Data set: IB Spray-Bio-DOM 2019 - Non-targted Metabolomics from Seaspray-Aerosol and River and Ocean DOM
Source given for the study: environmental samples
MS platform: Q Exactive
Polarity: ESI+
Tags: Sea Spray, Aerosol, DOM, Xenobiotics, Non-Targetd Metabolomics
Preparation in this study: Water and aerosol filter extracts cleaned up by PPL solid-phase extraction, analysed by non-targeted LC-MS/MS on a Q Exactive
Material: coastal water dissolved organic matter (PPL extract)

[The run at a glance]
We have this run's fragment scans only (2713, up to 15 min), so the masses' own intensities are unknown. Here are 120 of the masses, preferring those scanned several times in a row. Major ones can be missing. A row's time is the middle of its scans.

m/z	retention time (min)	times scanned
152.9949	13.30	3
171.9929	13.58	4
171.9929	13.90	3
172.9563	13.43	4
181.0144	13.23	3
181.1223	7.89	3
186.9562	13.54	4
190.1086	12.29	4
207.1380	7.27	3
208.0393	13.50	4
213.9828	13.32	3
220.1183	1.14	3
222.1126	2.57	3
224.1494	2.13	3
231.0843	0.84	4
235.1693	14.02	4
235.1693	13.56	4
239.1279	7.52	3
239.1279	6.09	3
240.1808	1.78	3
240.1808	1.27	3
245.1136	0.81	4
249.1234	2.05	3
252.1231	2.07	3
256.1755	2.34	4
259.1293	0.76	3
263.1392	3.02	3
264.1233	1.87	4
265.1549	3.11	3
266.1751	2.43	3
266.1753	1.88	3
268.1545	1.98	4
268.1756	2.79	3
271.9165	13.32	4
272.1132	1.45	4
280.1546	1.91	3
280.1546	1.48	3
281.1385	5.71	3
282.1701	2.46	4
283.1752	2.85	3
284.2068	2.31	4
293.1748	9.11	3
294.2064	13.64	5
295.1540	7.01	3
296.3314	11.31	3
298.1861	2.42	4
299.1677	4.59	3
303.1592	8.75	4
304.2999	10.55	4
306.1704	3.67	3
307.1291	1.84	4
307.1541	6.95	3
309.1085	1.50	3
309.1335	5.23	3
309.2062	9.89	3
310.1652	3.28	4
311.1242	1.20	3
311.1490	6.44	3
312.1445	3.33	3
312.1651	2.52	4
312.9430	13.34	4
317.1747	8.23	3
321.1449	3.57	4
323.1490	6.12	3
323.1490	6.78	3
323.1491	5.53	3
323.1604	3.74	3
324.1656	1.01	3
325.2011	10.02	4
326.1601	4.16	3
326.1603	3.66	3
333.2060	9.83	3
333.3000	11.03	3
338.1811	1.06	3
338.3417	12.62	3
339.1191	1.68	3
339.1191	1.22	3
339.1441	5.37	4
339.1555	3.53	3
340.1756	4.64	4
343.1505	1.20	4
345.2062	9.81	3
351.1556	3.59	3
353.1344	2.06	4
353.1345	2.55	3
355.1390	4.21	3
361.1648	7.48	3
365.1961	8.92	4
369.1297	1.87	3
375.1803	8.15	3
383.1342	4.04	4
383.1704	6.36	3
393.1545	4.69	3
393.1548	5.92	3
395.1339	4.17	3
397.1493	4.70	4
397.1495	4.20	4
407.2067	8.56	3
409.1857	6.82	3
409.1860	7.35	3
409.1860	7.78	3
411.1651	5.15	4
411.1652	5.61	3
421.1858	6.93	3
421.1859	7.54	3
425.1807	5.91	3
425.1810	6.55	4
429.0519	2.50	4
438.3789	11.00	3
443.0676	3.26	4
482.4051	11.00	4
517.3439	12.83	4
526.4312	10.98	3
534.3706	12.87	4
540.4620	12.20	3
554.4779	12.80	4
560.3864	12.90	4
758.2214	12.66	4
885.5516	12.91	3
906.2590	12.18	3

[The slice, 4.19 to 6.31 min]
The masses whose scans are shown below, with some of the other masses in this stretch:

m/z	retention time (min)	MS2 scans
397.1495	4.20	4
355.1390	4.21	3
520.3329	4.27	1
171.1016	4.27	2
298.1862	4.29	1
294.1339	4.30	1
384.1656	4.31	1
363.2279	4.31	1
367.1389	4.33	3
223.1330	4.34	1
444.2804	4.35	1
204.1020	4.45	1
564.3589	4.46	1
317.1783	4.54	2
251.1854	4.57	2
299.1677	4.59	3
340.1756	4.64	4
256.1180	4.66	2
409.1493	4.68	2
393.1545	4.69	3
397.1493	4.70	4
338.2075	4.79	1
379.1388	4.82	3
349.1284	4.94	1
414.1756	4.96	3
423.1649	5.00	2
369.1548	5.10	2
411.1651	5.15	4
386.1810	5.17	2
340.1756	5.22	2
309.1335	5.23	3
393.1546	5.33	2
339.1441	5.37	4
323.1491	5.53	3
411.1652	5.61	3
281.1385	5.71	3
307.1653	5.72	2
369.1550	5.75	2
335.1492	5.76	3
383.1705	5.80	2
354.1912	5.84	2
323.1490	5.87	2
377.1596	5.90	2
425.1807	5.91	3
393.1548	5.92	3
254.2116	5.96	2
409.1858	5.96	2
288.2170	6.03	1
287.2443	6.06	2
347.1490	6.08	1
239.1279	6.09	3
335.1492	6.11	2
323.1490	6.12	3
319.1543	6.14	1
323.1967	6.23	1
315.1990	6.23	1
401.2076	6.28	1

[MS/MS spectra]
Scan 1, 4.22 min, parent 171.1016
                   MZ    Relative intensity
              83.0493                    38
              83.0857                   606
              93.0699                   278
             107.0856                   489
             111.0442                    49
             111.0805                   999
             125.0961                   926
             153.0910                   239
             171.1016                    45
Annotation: Likely formula C9H14O3 ([M+H]+, ion C9H15O3+). (p = 0.92).
Annotated peaks:
m/z 171.1016 C9H15O3+ precursor
m/z 153.0910 C9H13O2+ (H2O lost)
m/z 125.0961 C8H13O+ (CH2O2 lost)
m/z 111.0805 C7H11O+ (C2H4O2 lost)
m/z 111.0442 C6H7O2+ (C3H8O lost)
m/z 107.0856 C8H11+ (CH2O2 + H2O lost)
m/z 93.0699 C7H9+ (C2H6O3 lost)
m/z 83.0857 C6H11+ (C3H4O3 lost)

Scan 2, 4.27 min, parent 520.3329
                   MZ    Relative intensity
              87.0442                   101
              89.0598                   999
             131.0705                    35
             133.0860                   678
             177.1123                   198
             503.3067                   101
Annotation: Level 2: undecaethylene glycol | C22H46O12 | [M+NH4]+ | C(COCCOCCOCCOCCOCCO)OCCOCCOCCOCCOCCO.
Annotated peaks:
m/z 503.3067 C22H47O12+ (NH3 lost)
m/z 177.1123 C8H17O4+ from *CCOCCOCCOCCO
m/z 133.0860 C6H13O3+ from *CCOCCOCCO
m/z 131.0705 C6H11O3+
m/z 89.0598 C4H9O2+ from *CCOCCO
m/z 87.0442 C4H7O2+

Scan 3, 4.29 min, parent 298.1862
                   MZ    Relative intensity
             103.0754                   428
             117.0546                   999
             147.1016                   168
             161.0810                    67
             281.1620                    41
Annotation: Likely formula C12H24O7 ([M+NH4]+, ion C12H28NO7+). (p = 1.00).
Possible structures for C12H24O7 [M+NH4]+ (probability):
COCCOCCOCCOCCOCC(=O)OC (43%)
COCCOCCOCCOCCOC(=O)COC (25%)
something else (32%)
Annotated peaks:
m/z 161.0810 C7H13O4+
m/z 147.1016 C7H15O3+
m/z 117.0546 C5H9O3+
m/z 103.0754 C5H11O2+

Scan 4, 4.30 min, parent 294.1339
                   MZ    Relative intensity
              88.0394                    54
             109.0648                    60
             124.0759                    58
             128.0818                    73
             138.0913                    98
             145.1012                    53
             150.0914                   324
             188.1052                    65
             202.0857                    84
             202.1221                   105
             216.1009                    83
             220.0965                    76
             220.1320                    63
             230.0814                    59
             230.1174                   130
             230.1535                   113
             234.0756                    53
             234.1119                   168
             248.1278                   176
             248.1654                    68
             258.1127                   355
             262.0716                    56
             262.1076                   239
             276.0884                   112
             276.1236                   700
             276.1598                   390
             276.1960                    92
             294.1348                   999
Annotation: The ion is C15H20NO5+. (p = 1.00).
Annotated peaks:
m/z 294.1348 C15H20NO5+ precursor
m/z 276.1236 C15H18NO4+ (H2O lost)
m/z 262.1076 C14H16NO4+ (CH4O lost)
m/z 258.1127 C15H16NO3+ (2 H2O lost)
m/z 248.1278 C14H18NO3+ (CH2O2 lost)
m/z 234.1119 C13H16NO3+ (C2H4O2 lost)
m/z 234.0756 C12H12NO4+ (C3H8O lost)
m/z 230.1174 C14H16NO2+ (CH2O2 + H2O lost)
m/z 230.0814 C13H12NO3+
m/z 220.0965 C12H14NO3+ (C3H6O2 lost)
m/z 202.1221 C13H16NO+ (C2H4O4 lost)
m/z 202.0857 C12H12NO2+ (C3H8O3 lost)
m/z 150.0914 C9H12NO+
m/z 145.1012 C11H13+
m/z 138.0913 C8H12NO+
m/z 124.0759 C7H10NO+
m/z 109.0648 C7H9O+
m/z 88.0394 C3H6NO2+

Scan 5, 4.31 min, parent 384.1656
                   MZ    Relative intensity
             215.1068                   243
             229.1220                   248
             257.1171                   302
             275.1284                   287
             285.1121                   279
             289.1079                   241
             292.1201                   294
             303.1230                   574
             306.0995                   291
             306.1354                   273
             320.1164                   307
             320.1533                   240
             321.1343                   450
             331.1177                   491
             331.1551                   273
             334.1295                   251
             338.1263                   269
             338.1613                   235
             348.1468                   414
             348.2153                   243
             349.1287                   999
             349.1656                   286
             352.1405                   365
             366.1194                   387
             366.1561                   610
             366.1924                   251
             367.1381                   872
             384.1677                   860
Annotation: The ion is C18H26NO8+. (p = 1.00).
Annotated peaks:
m/z 384.1677 C18H26NO8+ precursor
m/z 367.1381 C18H23O8+ (NH3 lost)
m/z 366.1561 C18H24NO7+ (H2O lost)
m/z 352.1405 C17H22NO7+ (CH4O lost)
m/z 349.1287 C18H21O7+ (H2O + NH3 lost)
m/z 334.1295 C17H20NO6+
m/z 331.1177 C18H19O6+ (2 H2O + NH3 lost)
m/z 321.1343 C17H21O6+ (CH5NO2 lost)
m/z 303.1230 C17H19O5+
m/z 289.1079 C16H17O5+
m/z 285.1121 C17H17O4+
m/z 275.1284 C16H19O4+
m/z 257.1171 C16H17O3+
m/z 229.1220 C15H17O2+
m/z 215.1068 C14H15O2+

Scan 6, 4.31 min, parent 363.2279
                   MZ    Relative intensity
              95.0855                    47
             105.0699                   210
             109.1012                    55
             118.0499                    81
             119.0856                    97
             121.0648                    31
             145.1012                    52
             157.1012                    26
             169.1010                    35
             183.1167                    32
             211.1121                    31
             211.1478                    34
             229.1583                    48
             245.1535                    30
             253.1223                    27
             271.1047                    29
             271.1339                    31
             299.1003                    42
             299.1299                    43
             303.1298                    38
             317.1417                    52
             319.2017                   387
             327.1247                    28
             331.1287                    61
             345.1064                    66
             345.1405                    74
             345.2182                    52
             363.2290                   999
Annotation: The ion is C20H31N2O4+. (p = 0.92).
Annotated peaks:
m/z 363.2290 C20H31N2O4+ precursor
m/z 345.2182 C20H29N2O3+ (H2O lost)
m/z 319.2017 C18H27N2O3+ (C2H4O lost)
m/z 271.1339 C17H19O3+
m/z 253.1223 C17H17O2+
m/z 245.1535 C16H21O2+
m/z 229.1583 C16H21O+
m/z 211.1478 C16H19+
m/z 183.1167 C14H15+
m/z 169.1010 C13H13+
m/z 157.1012 C12H13+
m/z 145.1012 C11H13+
m/z 121.0648 C8H9O+
m/z 119.0856 C9H11+
m/z 118.0499 C4H8NO3+
m/z 109.1012 C8H13+
m/z 105.0699 C8H9+
m/z 95.0855 C7H11+

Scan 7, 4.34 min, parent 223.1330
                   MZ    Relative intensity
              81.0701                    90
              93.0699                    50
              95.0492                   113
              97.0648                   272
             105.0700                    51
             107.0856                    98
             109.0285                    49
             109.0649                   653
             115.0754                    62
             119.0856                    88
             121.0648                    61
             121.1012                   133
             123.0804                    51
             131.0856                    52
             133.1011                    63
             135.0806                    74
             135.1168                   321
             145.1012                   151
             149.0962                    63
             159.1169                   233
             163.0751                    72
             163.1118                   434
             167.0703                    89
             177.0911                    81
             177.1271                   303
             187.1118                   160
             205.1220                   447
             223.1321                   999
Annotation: The ion is C13H19O3+. (p = 1.00).
Annotated peaks:
m/z 223.1321 C13H19O3+ precursor
m/z 205.1220 C13H17O2+ (H2O lost)
m/z 187.1118 C13H15O+ (2 H2O lost)
m/z 177.1271 C12H17O+ (CH2O2 lost)
m/z 177.0911 C11H13O2+ (C2H6O lost)
m/z 167.0703 C9H11O3+ (C4H8 lost)
m/z 163.1118 C11H15O+ (C2H4O2 lost)
m/z 163.0751 C10H11O2+ (C3H8O lost)
m/z 159.1169 C12H15+ (CH2O2 + H2O lost)
m/z 149.0962 C10H13O+ (C3H6O2 lost)
m/z 145.1012 C11H13+ (C2H6O3 lost)
m/z 135.1168 C10H15+ (C3H4O3 lost)
m/z 135.0806 C9H11O+ (C4H8O2 lost)
m/z 133.1011 C10H13+ (C3H6O3 lost)
m/z 131.0856 C10H11+ (C3H8O3 lost)
m/z 123.0804 C8H11O+
m/z 121.1012 C9H13+
m/z 121.0648 C8H9O+
m/z 119.0856 C9H11+
m/z 115.0754 C6H11O2+
m/z 109.0649 C7H9O+
m/z 109.0285 C6H5O2+
m/z 107.0856 C8H11+
m/z 105.0700 C8H9+
m/z 97.0648 C6H9O+
m/z 95.0492 C6H7O+
m/z 93.0699 C7H9+
m/z 81.0701 C6H9+

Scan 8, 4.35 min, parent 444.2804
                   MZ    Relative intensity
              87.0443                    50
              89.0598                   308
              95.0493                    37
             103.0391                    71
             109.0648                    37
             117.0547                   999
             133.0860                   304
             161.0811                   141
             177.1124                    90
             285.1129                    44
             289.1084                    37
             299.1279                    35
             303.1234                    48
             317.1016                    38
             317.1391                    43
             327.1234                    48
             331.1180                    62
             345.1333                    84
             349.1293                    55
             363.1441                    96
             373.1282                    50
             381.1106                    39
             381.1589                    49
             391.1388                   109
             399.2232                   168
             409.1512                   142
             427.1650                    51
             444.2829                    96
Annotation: Likely formula C19H38O10 ([M+NH4]+, ion C19H42NO10+). (p = 0.98). Class: Carboxylic acids and derivatives.
Possible structures for C19H38O10 [M+NH4]+ (probability):
CCOCCOCCOCCOCCOCCOCCOCCOCC(=O)OC (16%)
something else (84%)
Annotated peaks:
m/z 444.2829 C19H42NO10+ precursor
m/z 399.2232 C17H35O10+ (C2H7N lost)
m/z 177.1124 C8H17O4+
m/z 161.0811 C7H13O4+
m/z 133.0860 C6H13O3+
m/z 117.0547 C5H9O3+
m/z 103.0391 C4H7O3+
m/z 89.0598 C4H9O2+
m/z 87.0443 C4H7O2+

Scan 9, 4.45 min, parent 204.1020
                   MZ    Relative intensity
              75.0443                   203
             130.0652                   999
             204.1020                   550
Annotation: The ion is C12H14NO2+. (p = 0.99).
Annotated peaks:
m/z 204.1020 C12H14NO2+ precursor
m/z 130.0652 C9H8N+ (C3H6O2 lost)
m/z 75.0443 C3H7O2+

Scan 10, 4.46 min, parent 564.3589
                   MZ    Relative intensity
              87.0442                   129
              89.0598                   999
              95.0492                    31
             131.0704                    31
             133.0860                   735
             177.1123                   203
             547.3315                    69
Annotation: C24H50O13, [M+NH4]+: dodecaethylene glycol or an isomer (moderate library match). OCCOCCOCCOCCOCCOCCOCCOCCOCCOCCOCCOCCO.
Annotated peaks:
m/z 547.3315 C24H51O13+ (NH3 lost)
m/z 177.1123 C8H17O4+
m/z 133.0860 C6H13O3+
m/z 131.0704 C6H11O3+
m/z 89.0598 C4H9O2+
m/z 87.0442 C4H7O2+

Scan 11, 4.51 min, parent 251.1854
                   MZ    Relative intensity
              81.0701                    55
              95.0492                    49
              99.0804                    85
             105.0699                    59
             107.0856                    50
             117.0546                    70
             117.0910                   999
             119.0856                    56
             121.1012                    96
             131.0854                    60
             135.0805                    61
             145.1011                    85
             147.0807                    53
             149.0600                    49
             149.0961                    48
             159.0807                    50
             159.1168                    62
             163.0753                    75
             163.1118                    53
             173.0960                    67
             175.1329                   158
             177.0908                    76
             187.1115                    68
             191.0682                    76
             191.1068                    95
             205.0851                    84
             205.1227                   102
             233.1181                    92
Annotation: Likely formula C12H26O5 ([M+H]+, ion C12H27O5+). (p = 0.99).
Annotated peaks:
m/z 175.1329 C9H19O3+ (C3H8O2 lost)
m/z 163.1118 C11H15O+
m/z 149.0961 C10H13O+
m/z 135.0805 C9H11O+
m/z 131.0854 C10H11+
m/z 121.1012 C9H13+
m/z 119.0856 C9H11+
m/z 117.0910 C6H13O2+
m/z 117.0546 C5H9O3+
m/z 107.0856 C8H11+
m/z 105.0699 C8H9+
m/z 99.0804 C6H11O+
m/z 95.0492 C6H7O+
m/z 81.0701 C6H9+

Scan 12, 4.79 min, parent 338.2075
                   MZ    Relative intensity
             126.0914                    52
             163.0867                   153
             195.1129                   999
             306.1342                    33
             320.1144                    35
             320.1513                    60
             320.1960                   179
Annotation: Likely formula C17H27N3O4 ([M+H]+, ion C17H28N3O4+). (p = 0.71).
Annotated peaks:
m/z 320.1960 C17H26N3O3+ (H2O lost)
m/z 195.1129 C10H15N2O2+
m/z 163.0867 C9H11N2O+
m/z 126.0914 C7H12NO+

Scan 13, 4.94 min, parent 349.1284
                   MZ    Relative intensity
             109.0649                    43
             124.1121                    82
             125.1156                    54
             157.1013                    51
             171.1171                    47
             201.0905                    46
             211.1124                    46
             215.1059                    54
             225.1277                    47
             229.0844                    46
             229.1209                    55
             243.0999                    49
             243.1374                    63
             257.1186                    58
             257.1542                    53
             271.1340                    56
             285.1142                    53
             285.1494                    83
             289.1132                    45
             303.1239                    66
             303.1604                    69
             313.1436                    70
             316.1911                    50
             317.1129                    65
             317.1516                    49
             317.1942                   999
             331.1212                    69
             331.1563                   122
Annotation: The ion is C18H21O7+. This ion alone may not settle the call.

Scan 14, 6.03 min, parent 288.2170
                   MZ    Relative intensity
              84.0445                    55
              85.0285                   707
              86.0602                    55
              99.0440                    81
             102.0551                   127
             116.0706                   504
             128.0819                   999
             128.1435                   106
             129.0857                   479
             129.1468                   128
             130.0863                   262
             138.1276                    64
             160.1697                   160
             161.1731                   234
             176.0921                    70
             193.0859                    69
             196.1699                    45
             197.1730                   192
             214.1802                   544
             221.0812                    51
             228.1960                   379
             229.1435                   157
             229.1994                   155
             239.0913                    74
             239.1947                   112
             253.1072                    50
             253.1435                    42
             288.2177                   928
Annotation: The ion is C15H30NO4+. (p = 0.99).
Annotated peaks:
m/z 288.2177 C15H30NO4+ precursor
m/z 229.1435 C12H21O4+ (C3H9N lost)
m/z 228.1960 C13H26NO2+ (C2H4O2 lost)
m/z 214.1802 C12H24NO2+ (C3H6O2 lost)
m/z 196.1699 C12H22NO+ (C3H8O3 lost)
m/z 176.0921 C7H14NO4+
m/z 160.1697 C9H22NO+
m/z 138.1276 C9H16N+
m/z 130.0863 C6H12NO2+
m/z 128.1435 C8H18N+
m/z 116.0706 C5H10NO2+
m/z 102.0551 C4H8NO2+
m/z 99.0440 C5H7O2+
m/z 86.0602 C4H8NO+
m/z 85.0285 C4H5O2+
m/z 84.0445 C4H6NO+

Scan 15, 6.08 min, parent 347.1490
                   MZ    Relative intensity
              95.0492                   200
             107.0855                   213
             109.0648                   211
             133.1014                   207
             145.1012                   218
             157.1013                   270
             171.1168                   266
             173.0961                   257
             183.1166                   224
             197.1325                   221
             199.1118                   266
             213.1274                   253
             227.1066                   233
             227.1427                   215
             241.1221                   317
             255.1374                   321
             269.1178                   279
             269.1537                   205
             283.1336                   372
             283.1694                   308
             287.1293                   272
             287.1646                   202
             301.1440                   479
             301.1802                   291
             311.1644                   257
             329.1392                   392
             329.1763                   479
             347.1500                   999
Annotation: Likely formula C19H22O6 ([M+H]+, ion C19H23O6+). (p = 0.87).
Annotated peaks:
m/z 347.1500 C19H23O6+ precursor
m/z 329.1392 C19H21O5+ (H2O lost)
m/z 301.1440 C18H21O4+ (CH2O2 lost)
m/z 283.1336 C18H19O3+ (CH2O2 + H2O lost)
m/z 269.1537 C18H21O2+ (CH2O4 lost)
m/z 269.1178 C17H17O3+ (C2H6O3 lost)
m/z 255.1374 C17H19O2+ (C2H4O4 lost)
m/z 241.1221 C16H17O2+
m/z 227.1427 C16H19O+
m/z 227.1066 C15H15O2+
m/z 213.1274 C15H17O+
m/z 199.1118 C14H15O+
m/z 197.1325 C15H17+
m/z 183.1166 C14H15+
m/z 173.0961 C12H13O+
m/z 171.1168 C13H15+
m/z 157.1013 C12H13+
m/z 145.1012 C11H13+
m/z 133.1014 C10H13+
m/z 109.0648 C7H9O+
m/z 107.0855 C8H11+
m/z 95.0492 C6H7O+

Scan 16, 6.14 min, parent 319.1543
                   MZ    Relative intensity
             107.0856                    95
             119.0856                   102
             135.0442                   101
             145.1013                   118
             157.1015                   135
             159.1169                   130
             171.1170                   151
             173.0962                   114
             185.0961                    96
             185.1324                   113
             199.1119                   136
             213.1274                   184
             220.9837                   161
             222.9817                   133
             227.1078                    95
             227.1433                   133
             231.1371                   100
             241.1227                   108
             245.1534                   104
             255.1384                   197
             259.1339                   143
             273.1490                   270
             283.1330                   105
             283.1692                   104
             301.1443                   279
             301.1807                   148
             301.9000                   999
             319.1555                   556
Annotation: The ion is C18H23O5+. (p = 1.00).
Annotated peaks:
m/z 319.1555 C18H23O5+ precursor
m/z 301.1443 C18H21O4+ (H2O lost)
m/z 283.1330 C18H19O3+ (2 H2O lost)
m/z 273.1490 C17H21O3+ (CH2O2 lost)
m/z 259.1339 C16H19O3+ (C2H4O2 lost)
m/z 255.1384 C17H19O2+ (CH2O2 + H2O lost)
m/z 245.1534 C16H21O2+ (C2H2O3 lost)
m/z 241.1227 C16H17O2+ (C2H6O3 lost)
m/z 227.1433 C16H19O+ (C2H4O4 lost)
m/z 213.1274 C15H17O+
m/z 199.1119 C14H15O+
m/z 185.1324 C14H17+
m/z 185.0961 C13H13O+
m/z 173.0962 C12H13O+
m/z 171.1170 C13H15+
m/z 159.1169 C12H15+
m/z 157.1015 C12H13+
m/z 145.1013 C11H13+
m/z 135.0442 C8H7O2+
m/z 119.0856 C9H11+
m/z 107.0856 C8H11+

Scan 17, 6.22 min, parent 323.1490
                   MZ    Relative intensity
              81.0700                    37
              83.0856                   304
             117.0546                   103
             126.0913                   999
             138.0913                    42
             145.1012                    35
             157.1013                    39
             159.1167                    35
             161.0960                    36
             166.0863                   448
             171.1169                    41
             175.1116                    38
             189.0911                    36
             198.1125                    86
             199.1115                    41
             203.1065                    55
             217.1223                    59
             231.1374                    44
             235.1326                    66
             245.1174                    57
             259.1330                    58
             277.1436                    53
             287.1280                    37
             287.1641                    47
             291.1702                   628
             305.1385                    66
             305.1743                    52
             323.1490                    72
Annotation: Likely formula C17H22O6 ([M+H]+, ion C17H23O6+). Some main peaks are unassigned, so the spectrum may be mixed.

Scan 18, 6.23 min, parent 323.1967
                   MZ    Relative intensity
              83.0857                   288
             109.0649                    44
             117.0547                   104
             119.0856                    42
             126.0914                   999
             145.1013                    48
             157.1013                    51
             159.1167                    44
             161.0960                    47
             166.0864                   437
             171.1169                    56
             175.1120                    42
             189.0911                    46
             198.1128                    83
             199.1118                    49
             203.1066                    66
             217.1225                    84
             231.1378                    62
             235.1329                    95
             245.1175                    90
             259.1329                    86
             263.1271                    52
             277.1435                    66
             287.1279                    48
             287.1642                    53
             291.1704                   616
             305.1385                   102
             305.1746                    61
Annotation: The ion is C17H27N2O4+. This scan alone may not settle the call. (p = 0.94).
Annotated peaks:
m/z 291.1704 C16H23N2O3+ (CH4O lost)
m/z 277.1435 C16H21O4+ (CH6N2 lost)
m/z 263.1271 C15H19O4+ (C2H8N2 lost)
m/z 259.1329 C16H19O3+
m/z 245.1175 C15H17O3+
m/z 235.1329 C14H19O3+ (C3H8N2O lost)
m/z 231.1378 C15H19O2+ (C2H8N2O2 lost)
m/z 217.1225 C14H17O2+
m/z 203.1066 C13H15O2+
m/z 199.1118 C14H15O+
m/z 198.1128 C10H16NO3+
m/z 189.0911 C12H13O2+
m/z 175.1120 C12H15O+
m/z 171.1169 C13H15+
m/z 166.0864 C9H12NO2+
m/z 161.0960 C11H13O+
m/z 159.1167 C12H15+
m/z 157.1013 C12H13+
m/z 145.1013 C11H13+
m/z 126.0914 C7H12NO+
m/z 119.0856 C9H11+
m/z 117.0547 C5H9O3+
m/z 109.0649 C7H9O+
m/z 83.0857 C6H11+

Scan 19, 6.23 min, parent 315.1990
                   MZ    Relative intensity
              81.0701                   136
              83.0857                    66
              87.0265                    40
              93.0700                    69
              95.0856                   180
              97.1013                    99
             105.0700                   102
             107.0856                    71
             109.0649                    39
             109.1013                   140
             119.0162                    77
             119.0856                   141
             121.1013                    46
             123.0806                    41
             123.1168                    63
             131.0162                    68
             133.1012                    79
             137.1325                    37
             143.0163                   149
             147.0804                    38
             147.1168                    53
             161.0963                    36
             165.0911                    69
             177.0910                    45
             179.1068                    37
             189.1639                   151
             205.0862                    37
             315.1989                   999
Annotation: By mass alone: 137.1325 C10H17+, 123.1168 C9H15+, 123.0806 C8H11O+, 121.1013 C9H13+, 109.1013 C8H13+, 109.0649 C7H9O+, 107.0856 C8H11+, 105.0700 C8H9+, 97.1013 C7H13+, 95.0856 C7H11+, 93.0700 C7H9+, 83.0857 C6H11+, 81.0701 C6H9+. Candidate ion formulas, none certain: C17H31O3S+ 0.41. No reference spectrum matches.

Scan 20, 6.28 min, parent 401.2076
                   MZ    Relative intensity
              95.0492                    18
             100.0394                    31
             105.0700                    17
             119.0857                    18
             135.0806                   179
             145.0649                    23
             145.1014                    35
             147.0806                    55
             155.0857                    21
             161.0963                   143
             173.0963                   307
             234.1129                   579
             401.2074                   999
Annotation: Likely formula C22H28N2O5 ([M+H]+, ion C22H29N2O5+). (p = 0.85).
Possible structures for C22H28N2O5 [M+H]+ (probability):
CC(Cc1ccc(OCC2CNC(=O)O2)cc1)NCC(O)COc1ccccc1 (in silico) (20%)
something else (80%)
Annotated peaks:
m/z 401.2074 C22H29N2O5+ precursor
m/z 234.1129 C13H16NO3+
m/z 173.0963 C12H13O+
m/z 161.0963 C11H13O+
m/z 147.0806 C10H11O+
m/z 145.1014 C11H13+
m/z 135.0806 C9H11O+
m/z 100.0394 C4H6NO2+

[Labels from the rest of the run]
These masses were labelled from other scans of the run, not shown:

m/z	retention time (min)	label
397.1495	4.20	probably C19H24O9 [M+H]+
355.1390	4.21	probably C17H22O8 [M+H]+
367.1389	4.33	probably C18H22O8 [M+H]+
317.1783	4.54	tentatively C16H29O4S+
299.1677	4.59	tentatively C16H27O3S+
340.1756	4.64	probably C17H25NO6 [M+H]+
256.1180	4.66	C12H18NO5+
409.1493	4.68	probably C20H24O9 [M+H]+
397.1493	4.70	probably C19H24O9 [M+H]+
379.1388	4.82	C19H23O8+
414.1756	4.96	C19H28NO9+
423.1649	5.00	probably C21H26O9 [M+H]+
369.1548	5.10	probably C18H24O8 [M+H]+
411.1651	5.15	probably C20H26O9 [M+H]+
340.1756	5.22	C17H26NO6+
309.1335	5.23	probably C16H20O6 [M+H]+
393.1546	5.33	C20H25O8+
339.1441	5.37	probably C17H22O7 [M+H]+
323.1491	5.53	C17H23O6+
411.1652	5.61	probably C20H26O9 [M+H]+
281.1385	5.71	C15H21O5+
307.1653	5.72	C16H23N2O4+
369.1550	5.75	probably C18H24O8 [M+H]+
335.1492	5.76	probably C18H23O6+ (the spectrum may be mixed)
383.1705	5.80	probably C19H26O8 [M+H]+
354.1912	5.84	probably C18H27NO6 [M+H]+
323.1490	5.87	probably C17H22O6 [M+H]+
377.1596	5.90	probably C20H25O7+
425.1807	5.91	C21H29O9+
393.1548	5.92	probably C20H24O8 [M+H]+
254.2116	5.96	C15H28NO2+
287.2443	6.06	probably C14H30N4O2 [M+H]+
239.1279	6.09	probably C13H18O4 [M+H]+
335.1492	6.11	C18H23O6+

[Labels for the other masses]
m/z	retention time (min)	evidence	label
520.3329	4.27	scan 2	putatively undecaethylene glycol, C22H46O12 [M+NH4]+, usually a lab contaminant
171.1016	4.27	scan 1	probably C9H14O3 [M+H]+
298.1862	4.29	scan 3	probably C12H24O7 [M+NH4]+
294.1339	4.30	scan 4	C15H20NO5+
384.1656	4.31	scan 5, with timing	probably [M+NH4]+ of the molecule that gives 367.1389 (C18H22O8)
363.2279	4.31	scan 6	C20H31N2O4+
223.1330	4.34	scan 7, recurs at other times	C13H19O3+ (perhaps background, or a peak's tail)
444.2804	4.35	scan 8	probably C19H38O10 [M+NH4]+
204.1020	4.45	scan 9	C12H14NO2+
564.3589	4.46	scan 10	tentatively dodecaethylene glycol or an isomer, C24H50O13 [M+NH4]+, usually a lab contaminant
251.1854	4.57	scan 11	probably C12H26O5 [M+H]+
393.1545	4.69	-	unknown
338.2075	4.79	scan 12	probably C17H27N3O4 [M+H]+
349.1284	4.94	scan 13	probably C18H21O7+
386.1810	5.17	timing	probably [M+NH4]+ of the molecule that gives 369.1548 (C18H24O8)
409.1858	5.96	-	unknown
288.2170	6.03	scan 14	C15H30NO4+
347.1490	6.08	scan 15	probably C19H22O6 [M+H]+
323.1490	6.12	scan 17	probably C17H22O6 [M+H]+ (the spectrum may be mixed)
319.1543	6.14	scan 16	C18H23O5+
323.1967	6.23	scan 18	probably C17H27N2O4+
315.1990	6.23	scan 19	unknown
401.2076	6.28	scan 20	probably C22H28N2O5 [M+H]+

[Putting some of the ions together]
- At 4.33 min, 2 masses probably come from one molecule, C18H22O8: 367.1389 [M+H]+ and 384.1656 [M+NH4]+.
- At 5.10 min, 2 masses probably come from one molecule, C18H24O8: 369.1548 [M+H]+ and 386.1810 [M+NH4]+.